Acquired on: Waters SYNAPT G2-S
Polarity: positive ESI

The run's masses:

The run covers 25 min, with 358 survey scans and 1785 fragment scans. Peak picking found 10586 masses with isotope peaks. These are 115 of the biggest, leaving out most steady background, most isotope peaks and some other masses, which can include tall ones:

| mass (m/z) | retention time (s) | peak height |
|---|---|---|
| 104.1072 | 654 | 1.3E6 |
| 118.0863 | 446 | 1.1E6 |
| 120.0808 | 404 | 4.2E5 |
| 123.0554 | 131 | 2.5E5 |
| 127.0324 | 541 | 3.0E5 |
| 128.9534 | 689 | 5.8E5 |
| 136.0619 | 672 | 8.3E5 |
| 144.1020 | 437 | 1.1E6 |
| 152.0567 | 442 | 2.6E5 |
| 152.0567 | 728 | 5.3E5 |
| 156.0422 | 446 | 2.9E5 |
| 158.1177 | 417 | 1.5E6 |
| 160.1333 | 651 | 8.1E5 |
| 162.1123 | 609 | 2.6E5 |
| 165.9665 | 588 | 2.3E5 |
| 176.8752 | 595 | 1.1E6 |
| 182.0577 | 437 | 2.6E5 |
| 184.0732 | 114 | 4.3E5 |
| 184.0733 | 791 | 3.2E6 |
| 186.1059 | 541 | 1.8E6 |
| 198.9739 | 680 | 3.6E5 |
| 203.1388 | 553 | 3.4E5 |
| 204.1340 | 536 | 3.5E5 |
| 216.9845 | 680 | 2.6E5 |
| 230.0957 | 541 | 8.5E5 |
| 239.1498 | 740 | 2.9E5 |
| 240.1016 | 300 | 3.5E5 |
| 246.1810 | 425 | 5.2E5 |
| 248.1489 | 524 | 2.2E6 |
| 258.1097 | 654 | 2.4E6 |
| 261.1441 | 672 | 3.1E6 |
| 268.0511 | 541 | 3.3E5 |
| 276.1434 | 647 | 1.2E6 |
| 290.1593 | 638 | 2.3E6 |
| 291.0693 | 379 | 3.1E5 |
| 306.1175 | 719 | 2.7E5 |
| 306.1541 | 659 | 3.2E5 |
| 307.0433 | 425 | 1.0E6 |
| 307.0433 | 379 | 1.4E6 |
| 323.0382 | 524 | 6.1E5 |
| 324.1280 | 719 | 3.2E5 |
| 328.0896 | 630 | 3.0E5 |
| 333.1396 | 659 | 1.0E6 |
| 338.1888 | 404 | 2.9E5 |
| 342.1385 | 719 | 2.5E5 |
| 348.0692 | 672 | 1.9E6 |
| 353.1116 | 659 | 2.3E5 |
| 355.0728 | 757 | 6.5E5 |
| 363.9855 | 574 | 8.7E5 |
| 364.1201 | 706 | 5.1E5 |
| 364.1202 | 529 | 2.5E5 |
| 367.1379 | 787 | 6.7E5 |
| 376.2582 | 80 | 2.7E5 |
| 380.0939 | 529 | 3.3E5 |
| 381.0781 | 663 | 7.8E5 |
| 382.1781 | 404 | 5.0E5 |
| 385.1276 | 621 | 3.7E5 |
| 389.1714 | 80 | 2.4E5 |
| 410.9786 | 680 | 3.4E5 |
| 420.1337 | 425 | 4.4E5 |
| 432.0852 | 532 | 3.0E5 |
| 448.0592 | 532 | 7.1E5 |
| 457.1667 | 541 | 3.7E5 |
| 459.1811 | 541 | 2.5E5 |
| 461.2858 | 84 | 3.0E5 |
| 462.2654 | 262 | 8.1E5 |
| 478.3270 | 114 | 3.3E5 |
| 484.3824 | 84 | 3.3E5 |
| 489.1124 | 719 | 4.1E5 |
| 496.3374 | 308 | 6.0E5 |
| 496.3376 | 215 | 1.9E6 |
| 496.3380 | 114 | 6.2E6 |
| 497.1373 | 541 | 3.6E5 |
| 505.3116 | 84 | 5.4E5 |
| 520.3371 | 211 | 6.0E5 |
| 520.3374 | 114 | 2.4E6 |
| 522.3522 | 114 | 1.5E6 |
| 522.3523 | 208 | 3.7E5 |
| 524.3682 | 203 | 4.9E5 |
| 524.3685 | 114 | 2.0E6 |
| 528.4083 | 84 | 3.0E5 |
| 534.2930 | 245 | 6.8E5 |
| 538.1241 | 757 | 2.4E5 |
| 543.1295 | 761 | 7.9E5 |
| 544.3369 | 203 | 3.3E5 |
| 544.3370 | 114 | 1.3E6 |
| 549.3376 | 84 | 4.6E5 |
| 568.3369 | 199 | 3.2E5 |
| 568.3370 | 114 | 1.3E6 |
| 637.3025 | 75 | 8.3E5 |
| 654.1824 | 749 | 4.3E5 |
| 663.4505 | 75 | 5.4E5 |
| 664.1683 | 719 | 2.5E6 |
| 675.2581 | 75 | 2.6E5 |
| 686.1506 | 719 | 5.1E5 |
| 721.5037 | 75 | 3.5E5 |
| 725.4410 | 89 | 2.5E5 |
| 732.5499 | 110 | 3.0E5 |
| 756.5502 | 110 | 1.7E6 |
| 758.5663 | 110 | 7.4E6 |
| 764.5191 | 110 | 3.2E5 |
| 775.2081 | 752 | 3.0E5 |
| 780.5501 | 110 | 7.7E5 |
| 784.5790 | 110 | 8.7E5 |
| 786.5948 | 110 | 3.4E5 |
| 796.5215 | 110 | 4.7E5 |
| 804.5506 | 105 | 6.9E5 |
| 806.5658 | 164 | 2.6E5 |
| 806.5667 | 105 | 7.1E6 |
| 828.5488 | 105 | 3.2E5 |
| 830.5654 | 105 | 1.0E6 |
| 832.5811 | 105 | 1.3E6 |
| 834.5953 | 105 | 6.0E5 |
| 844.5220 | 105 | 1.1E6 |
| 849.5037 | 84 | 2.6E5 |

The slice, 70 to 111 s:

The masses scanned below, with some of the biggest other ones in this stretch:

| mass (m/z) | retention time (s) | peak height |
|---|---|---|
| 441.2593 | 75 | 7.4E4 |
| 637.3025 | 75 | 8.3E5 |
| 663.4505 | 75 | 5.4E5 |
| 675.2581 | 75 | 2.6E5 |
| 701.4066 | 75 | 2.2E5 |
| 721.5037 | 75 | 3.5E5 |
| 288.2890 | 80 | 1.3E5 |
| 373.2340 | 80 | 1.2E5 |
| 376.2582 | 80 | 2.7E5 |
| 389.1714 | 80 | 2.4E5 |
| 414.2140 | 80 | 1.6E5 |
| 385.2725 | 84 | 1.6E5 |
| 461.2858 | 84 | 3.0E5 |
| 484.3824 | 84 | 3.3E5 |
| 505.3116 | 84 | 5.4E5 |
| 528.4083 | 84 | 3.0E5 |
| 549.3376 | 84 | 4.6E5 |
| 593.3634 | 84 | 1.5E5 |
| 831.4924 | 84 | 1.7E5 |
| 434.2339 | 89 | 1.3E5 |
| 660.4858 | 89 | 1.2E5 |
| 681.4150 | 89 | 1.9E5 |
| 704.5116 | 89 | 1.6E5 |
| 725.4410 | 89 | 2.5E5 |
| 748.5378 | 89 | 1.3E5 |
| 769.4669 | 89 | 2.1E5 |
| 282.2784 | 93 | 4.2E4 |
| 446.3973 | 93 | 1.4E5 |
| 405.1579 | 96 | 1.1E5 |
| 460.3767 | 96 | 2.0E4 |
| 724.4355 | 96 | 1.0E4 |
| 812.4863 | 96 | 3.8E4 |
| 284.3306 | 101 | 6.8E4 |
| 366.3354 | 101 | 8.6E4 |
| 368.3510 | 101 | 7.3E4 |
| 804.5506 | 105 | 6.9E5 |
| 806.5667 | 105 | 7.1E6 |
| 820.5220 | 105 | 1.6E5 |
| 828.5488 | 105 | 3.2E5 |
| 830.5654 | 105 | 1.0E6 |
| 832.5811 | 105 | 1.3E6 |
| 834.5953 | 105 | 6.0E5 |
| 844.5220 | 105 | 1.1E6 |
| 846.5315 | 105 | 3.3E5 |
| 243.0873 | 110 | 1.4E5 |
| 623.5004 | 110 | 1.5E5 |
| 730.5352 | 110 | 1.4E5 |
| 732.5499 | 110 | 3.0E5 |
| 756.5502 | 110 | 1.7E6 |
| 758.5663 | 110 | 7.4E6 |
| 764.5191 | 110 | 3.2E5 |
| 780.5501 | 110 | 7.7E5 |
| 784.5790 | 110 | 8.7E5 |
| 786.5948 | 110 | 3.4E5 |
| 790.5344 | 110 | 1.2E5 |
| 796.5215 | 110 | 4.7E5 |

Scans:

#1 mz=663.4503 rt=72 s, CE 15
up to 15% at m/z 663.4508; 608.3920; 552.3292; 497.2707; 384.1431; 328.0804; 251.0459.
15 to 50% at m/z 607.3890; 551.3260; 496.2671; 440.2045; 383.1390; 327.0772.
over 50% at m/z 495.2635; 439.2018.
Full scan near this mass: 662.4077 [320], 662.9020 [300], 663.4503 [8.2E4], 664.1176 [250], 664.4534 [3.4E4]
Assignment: Neutral formula C42H63O4P ([M+H]+); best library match Tris(2,4-di-tert-butylphenyl)phosphate, SMILES CC(C)(C)c1ccc(OP(=O)(Oc2ccc(C(C)(C)C)cc2C(C)(C)C)Oc2ccc(C(C)(C)C)cc2C(C)(C)C)c(C(C)(C)C)c1. No standard was run, so an isomer is possible.
Peaks: 663.4508 C42H64O4P+ precursor; 607.3890 C38H56O4P+; 439.2018 C26H32O4P+; 327.0772 C18H16O4P+

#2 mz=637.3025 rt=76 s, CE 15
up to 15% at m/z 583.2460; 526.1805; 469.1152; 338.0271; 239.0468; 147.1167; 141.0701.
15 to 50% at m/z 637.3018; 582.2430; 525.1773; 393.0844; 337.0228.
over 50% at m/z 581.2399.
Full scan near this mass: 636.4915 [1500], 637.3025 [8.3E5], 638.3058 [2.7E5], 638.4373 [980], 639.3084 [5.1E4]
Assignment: Best ion formula, uncertain: C33H51O8P2+.

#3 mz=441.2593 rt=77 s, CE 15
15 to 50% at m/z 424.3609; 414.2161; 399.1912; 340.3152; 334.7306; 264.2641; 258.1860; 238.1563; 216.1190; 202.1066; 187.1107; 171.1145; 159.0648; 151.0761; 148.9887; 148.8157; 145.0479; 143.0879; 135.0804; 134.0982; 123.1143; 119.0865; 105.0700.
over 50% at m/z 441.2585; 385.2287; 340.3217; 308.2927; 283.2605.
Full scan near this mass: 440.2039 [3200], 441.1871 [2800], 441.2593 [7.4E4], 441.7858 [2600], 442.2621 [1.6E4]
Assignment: Fragments with one fitting formula: 135.0804 C9H11O+, 105.0700 C8H9+.

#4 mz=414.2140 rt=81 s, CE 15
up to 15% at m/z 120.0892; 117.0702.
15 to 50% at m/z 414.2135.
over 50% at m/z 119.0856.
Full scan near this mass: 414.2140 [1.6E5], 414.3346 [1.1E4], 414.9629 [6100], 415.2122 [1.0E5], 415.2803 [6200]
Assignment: Ranked ion formulas (unconfirmed): C26H28N3O2+ 0.09. Fragments with one fitting formula: 119.0856 C9H11+.

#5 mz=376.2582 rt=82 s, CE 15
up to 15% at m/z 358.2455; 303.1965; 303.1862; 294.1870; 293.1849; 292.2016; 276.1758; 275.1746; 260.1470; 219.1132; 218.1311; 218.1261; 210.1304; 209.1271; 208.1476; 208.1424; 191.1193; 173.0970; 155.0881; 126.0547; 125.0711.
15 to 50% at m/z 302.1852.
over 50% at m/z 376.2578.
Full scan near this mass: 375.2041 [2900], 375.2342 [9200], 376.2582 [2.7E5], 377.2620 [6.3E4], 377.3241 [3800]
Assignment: Likely formula C21H33N3O3 ([M+H]+, ion C21H34N3O3+). Confidence 0.91.
Peaks: 376.2578 C21H34N3O3+ precursor; 302.1852 C17H24N3O2+; 293.1849 C16H25N2O3+; 292.2016 C16H26N3O2+; 275.1746 C16H23N2O2+; 219.1132 C12H15N2O2+; 173.0970 C12H13O+; 126.0547 C6H8NO2+; 125.0711 C6H9N2O+
Candidates for C21H33N3O3 [M+H]+, with the chance of each: 0.61 CC(C)(C)C(=O)Nc1cc(NC(=O)C(C)(C)C)cc(NC(=O)C(C)(C)C)c1; 0.39 none of these

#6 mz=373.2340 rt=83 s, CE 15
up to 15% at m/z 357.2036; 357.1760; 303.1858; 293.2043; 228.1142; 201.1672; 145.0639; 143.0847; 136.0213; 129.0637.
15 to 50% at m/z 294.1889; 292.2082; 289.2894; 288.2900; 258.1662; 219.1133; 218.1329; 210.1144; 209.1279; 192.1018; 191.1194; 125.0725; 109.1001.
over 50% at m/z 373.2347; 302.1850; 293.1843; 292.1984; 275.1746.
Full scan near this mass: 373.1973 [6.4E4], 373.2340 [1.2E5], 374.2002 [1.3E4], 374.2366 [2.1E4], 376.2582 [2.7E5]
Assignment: No confident match or formula.

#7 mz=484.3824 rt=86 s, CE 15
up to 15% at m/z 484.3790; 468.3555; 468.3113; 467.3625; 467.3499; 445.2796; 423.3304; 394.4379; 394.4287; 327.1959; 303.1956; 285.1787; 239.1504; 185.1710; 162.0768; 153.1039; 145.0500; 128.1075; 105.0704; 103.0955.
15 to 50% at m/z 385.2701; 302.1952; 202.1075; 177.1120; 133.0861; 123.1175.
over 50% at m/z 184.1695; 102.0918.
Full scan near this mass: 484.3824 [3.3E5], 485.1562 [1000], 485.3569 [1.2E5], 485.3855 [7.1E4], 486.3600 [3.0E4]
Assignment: The ion is C24H54NO8+. This scan alone may not settle the call. Confidence 0.97.
Peaks: 484.3790 C24H54NO8+ precursor; 202.1075 C9H16NO4+; 184.1695 C11H22NO+; 177.1120 C8H17O4+; 145.0500 C6H9O4+; 133.0861 C6H13O3+; 123.1175 C9H15+

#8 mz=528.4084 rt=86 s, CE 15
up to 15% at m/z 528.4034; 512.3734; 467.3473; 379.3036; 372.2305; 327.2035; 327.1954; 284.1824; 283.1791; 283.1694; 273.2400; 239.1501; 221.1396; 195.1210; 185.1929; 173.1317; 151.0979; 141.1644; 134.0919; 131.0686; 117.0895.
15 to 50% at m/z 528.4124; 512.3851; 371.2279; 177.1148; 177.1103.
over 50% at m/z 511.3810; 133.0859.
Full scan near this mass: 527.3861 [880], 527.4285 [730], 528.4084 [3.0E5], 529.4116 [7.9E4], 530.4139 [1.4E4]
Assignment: Best ion formula, uncertain: C26H58NO9+. This scan alone may not settle the call.

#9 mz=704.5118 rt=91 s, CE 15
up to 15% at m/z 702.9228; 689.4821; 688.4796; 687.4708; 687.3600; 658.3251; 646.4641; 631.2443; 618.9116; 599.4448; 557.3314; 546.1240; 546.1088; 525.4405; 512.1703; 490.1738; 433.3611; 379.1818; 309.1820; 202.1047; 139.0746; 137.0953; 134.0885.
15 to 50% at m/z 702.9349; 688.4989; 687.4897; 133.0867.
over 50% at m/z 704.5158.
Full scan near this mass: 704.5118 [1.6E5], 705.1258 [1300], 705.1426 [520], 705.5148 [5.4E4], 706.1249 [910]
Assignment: The ion is C34H74NO13+. This scan alone may not settle the call.

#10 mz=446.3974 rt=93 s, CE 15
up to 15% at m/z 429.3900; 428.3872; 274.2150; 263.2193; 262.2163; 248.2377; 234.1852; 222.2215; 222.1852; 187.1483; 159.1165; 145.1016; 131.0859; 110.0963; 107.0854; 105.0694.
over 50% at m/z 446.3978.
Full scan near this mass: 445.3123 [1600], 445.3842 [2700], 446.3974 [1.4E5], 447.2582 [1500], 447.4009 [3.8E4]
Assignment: Best ion formula, uncertain: C29H52NO2+. This scan alone may not settle the call. Confidence 0.81.
Peaks: 446.3978 C29H52NO2+ precursor; 428.3872 C29H50NO+; 262.2163 C17H28NO+; 248.2377 C17H30N+; 234.1852 C15H24NO+; 222.2215 C15H28N+; 222.1852 C14H24NO+; 187.1483 C14H19+; 159.1165 C12H15+; 145.1016 C11H13+; 131.0859 C10H11+; 110.0963 C7H12N+; 107.0854 C8H11+; 105.0694 C8H9+

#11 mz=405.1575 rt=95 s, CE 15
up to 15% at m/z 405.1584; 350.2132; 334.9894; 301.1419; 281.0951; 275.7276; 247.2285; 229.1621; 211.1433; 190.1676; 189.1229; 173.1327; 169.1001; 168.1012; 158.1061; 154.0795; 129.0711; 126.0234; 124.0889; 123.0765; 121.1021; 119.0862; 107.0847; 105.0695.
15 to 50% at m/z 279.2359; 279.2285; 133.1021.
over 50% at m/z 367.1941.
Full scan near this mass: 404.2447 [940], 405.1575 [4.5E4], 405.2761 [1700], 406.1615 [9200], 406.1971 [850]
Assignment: Fragments with one fitting formula: 173.1327 C13H17+, 105.0695 C8H9+.

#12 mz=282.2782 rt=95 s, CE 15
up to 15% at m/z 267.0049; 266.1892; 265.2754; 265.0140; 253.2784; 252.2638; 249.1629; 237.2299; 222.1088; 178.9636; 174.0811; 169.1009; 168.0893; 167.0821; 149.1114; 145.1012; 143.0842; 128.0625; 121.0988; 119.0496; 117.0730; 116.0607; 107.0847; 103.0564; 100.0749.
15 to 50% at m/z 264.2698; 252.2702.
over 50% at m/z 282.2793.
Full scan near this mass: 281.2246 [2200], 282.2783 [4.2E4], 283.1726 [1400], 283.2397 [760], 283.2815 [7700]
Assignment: Best ion formula, uncertain: C18H36NO+. This scan alone may not settle the call.

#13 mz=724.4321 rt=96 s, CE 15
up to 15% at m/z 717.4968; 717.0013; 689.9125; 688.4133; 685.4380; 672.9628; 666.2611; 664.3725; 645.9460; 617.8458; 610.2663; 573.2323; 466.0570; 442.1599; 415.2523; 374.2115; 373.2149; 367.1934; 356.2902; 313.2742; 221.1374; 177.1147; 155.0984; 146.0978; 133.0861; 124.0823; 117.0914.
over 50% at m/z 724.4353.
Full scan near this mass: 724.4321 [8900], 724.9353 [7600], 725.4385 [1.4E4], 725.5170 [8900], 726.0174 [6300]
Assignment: Precursor loses 2 H2O to 688.4133. Fragments with one fitting formula: 133.0861 C6H13O3+, 117.0914 C6H13O2+. The spectrum may be mixed.

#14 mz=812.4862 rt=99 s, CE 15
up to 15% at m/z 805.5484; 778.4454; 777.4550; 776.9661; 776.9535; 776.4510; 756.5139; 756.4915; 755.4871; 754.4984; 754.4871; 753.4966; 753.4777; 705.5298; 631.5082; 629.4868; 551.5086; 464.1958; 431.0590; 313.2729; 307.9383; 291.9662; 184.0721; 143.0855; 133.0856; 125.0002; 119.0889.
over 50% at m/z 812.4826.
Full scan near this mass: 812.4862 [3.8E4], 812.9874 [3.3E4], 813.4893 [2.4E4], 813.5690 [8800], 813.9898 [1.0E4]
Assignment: Fragments with one fitting formula: 143.0855 C11H11+, 133.0856 C6H13O3+. The spectrum may be mixed.

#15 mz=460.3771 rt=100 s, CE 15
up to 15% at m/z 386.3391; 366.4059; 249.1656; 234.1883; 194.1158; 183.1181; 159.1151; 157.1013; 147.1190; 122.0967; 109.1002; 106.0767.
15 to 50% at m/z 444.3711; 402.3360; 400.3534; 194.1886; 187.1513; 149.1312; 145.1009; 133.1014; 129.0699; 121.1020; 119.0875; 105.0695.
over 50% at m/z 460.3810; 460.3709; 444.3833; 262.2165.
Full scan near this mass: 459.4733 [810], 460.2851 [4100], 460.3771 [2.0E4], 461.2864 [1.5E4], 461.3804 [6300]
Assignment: Ranked ion formulas (unconfirmed): C29H50NO3+ 0.88. Top candidate: [M+H]+ of C29H49NO3. Under C29H50NO3+: peaks explained: 402.3360 C26H44NO2+, 262.2165 C17H28NO+, 157.1013 C12H13+, 145.1009 C11H13+, 133.1014 C10H13+, 129.0699 C10H9+, 122.0967 C8H12N+, 121.1020 C9H13+, 109.1002 C8H13+, 105.0695 C8H9+.

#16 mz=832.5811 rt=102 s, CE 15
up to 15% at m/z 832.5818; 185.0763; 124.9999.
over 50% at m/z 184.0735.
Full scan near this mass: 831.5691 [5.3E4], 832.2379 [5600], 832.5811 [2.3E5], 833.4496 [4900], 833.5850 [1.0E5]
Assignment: Likely formula C48H82NO8P ([M+H]+, ion C48H83NO8P+). Confidence 0.99.
Peaks: 832.5818 C48H83NO8P+ precursor; 184.0735 C5H15NO4P+; 124.9999 C2H6O4P+

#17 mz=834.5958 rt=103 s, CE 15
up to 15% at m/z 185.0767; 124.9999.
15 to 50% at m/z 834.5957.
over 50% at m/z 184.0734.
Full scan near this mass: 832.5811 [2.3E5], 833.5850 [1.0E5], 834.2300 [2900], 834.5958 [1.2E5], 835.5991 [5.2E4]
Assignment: Lipid PC 40:6 (C48H84NO8P, [M+H]+); chains and positions are not fixed. Confidence 0.98.
Peaks: 834.5957 C48H85NO8P+ precursor; 184.0734 C5H15NO4P+; 124.9999 C2H6O4P+

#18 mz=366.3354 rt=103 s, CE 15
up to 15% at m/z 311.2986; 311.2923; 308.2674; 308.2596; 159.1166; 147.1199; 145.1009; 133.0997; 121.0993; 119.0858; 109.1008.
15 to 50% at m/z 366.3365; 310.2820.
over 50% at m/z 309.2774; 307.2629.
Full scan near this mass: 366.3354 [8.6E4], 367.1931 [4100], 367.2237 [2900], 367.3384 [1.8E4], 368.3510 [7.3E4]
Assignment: The ion is C23H44NO2+.

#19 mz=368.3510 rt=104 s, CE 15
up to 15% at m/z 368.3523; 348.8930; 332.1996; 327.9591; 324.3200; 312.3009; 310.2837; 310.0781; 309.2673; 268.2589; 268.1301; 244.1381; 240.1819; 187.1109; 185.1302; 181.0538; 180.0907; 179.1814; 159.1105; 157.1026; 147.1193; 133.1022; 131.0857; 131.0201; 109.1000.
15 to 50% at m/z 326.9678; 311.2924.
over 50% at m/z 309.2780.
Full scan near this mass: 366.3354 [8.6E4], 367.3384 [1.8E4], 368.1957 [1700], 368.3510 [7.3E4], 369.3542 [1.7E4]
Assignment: Best ion formula, uncertain: C23H46NO2+. Confidence 0.79.
Peaks: 368.3523 C23H46NO2+ precursor; 309.2780 C20H37O2+; 131.0857 C10H11+

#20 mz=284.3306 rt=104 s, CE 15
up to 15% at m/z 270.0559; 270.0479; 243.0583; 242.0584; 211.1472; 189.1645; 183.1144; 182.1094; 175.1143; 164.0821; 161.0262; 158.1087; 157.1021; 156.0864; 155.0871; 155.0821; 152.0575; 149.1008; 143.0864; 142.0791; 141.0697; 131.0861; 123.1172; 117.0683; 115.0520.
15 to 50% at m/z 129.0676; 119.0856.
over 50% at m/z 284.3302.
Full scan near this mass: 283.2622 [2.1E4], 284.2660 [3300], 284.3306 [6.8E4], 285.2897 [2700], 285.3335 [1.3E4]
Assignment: Unassigned.

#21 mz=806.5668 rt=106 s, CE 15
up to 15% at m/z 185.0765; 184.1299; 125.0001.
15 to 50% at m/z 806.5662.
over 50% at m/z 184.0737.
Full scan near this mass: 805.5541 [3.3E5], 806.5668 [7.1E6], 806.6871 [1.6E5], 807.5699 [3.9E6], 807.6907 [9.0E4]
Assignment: Likely formula C46H80NO8P ([M+H]+, ion C46H81NO8P+). Confidence 0.94. Likely class: Glycerophospholipids.
Peaks: 806.5662 C46H81NO8P+ precursor; 184.0737 C5H15NO4P+; 125.0001 C2H6O4P+

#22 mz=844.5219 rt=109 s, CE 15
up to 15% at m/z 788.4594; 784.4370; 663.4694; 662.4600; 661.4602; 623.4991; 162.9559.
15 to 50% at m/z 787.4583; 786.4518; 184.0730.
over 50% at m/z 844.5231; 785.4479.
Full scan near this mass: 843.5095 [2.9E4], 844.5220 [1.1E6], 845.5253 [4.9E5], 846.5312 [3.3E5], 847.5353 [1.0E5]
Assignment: Comes out with scan 21, and together they fit one molecule, C46H80NO8P, as [M+H]+ there and [M+K]+ here. The ion is then C46H80KNO8P+.

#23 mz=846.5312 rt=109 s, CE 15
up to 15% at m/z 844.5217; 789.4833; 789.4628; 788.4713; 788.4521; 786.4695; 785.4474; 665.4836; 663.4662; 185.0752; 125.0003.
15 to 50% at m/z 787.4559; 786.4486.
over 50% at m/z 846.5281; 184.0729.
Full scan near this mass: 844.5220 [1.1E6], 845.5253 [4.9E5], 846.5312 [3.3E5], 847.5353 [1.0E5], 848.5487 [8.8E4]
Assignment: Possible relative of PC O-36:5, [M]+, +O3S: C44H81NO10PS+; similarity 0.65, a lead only.

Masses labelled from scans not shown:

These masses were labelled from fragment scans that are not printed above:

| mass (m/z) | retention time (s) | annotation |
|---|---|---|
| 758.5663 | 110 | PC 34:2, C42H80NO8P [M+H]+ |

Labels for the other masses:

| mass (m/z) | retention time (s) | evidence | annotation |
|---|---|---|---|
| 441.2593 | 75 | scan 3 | not assigned |
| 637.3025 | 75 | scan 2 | tentatively C33H51O8P2+ |
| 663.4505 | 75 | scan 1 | putatively Tris(2,4-di-tert-butylphenyl)phosphate, C42H63O4P [M+H]+, usually a lab contaminant |
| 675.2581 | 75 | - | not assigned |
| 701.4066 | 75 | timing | probably [M+K]+ of the molecule that gives 663.4505 (putatively Tris(2,4-di-tert-butylphenyl)phosphate), usually a lab contaminant |
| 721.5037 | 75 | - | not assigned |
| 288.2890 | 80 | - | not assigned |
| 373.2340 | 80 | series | likely an ethoxylated polymer, in a series 44.026 Da apart in neutral mass |
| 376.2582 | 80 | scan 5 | probably C21H33N3O3 [M+H]+ |
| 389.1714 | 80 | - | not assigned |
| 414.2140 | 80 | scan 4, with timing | probably [M+K]+ of the molecule that gives 376.2582 (C21H33N3O3) |
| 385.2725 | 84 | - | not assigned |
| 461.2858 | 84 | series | likely an ethoxylated polymer, in a series 44.026 Da apart in neutral mass |
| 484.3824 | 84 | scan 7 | probably C24H54NO8+, in a PEG-type series, so probably a contaminant |
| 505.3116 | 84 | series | likely an ethoxylated polymer, in a series 44.026 Da apart in neutral mass |
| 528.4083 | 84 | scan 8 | tentatively C26H58NO9+, in a PEG-type series, so probably a contaminant |
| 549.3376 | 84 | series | likely an ethoxylated polymer, in a series 44.026 Da apart in neutral mass |
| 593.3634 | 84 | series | likely an ethoxylated polymer, in a series 44.026 Da apart in neutral mass |
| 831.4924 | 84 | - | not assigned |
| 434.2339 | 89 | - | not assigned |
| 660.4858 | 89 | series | likely an ethoxylated polymer, in a series 44.026 Da apart in neutral mass |
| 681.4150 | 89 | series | likely an ethoxylated polymer, in a series 44.026 Da apart in neutral mass |
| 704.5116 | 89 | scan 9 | probably C34H74NO13+, in a PEG-type series, so probably a contaminant |
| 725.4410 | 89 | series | likely an ethoxylated polymer, in a series 44.026 Da apart in neutral mass |
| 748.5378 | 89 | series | likely an ethoxylated polymer, in a series 44.026 Da apart in neutral mass |
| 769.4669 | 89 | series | likely an ethoxylated polymer, in a series 44.026 Da apart in neutral mass |
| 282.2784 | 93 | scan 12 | tentatively C18H36NO+ |
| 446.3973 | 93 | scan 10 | tentatively C29H52NO2+ |
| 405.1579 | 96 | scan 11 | not assigned |
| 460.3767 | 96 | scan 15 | not assigned |
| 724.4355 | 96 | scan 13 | not assigned |
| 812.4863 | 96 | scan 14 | not assigned |
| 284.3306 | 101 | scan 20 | not assigned |
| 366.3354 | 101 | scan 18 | probably C23H44NO2+ |
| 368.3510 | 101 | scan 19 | tentatively C23H46NO2+ |
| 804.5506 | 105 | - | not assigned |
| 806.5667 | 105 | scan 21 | probably C46H80NO8P [M+H]+ |
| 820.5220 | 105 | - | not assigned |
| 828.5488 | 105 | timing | probably [M+Na]+ of the molecule that gives 806.5667 (C46H80NO8P) |
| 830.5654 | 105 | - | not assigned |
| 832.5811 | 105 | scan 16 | probably C48H82NO8P [M+H]+ |
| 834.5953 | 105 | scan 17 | PC 40:6, C48H84NO8P [M+H]+ |
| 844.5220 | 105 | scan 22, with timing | probably [M+K]+ of the molecule that gives 806.5667 (C46H80NO8P) |
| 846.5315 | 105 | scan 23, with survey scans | probably an isotope peak of 844.5220 |
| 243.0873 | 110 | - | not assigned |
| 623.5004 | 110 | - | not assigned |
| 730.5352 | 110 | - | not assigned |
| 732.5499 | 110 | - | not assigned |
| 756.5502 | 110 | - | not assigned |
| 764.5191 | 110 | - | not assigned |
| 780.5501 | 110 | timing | probably [M+Na]+ of the molecule that gives 758.5663 (PC 34:2) |
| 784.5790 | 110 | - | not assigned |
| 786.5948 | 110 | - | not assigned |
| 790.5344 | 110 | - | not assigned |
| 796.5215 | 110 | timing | probably [M+K]+ of the molecule that gives 758.5663 (PC 34:2) |

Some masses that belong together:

- At 75 s, 2 masses probably come from one molecule, putatively Tris(2,4-di-tert-butylphenyl)phosphate (C42H63O4P), usually a lab contaminant: 663.4505 [M+H]+ and 701.4066 [M+K]+.
- At 80 s, 2 masses probably come from one molecule, C21H33N3O3: 376.2582 [M+H]+ and 414.2140 [M+K]+.
- At 105 s, 3 masses probably come from one molecule, C46H80NO8P: 806.5667 [M+H]+, 828.5488 [M+Na]+ and 844.5220 [M+K]+.
- At 110 s, 3 masses probably come from one molecule, PC 34:2 (C42H80NO8P): 758.5663 [M+H]+, 780.5501 [M+Na]+ and 796.5215 [M+K]+.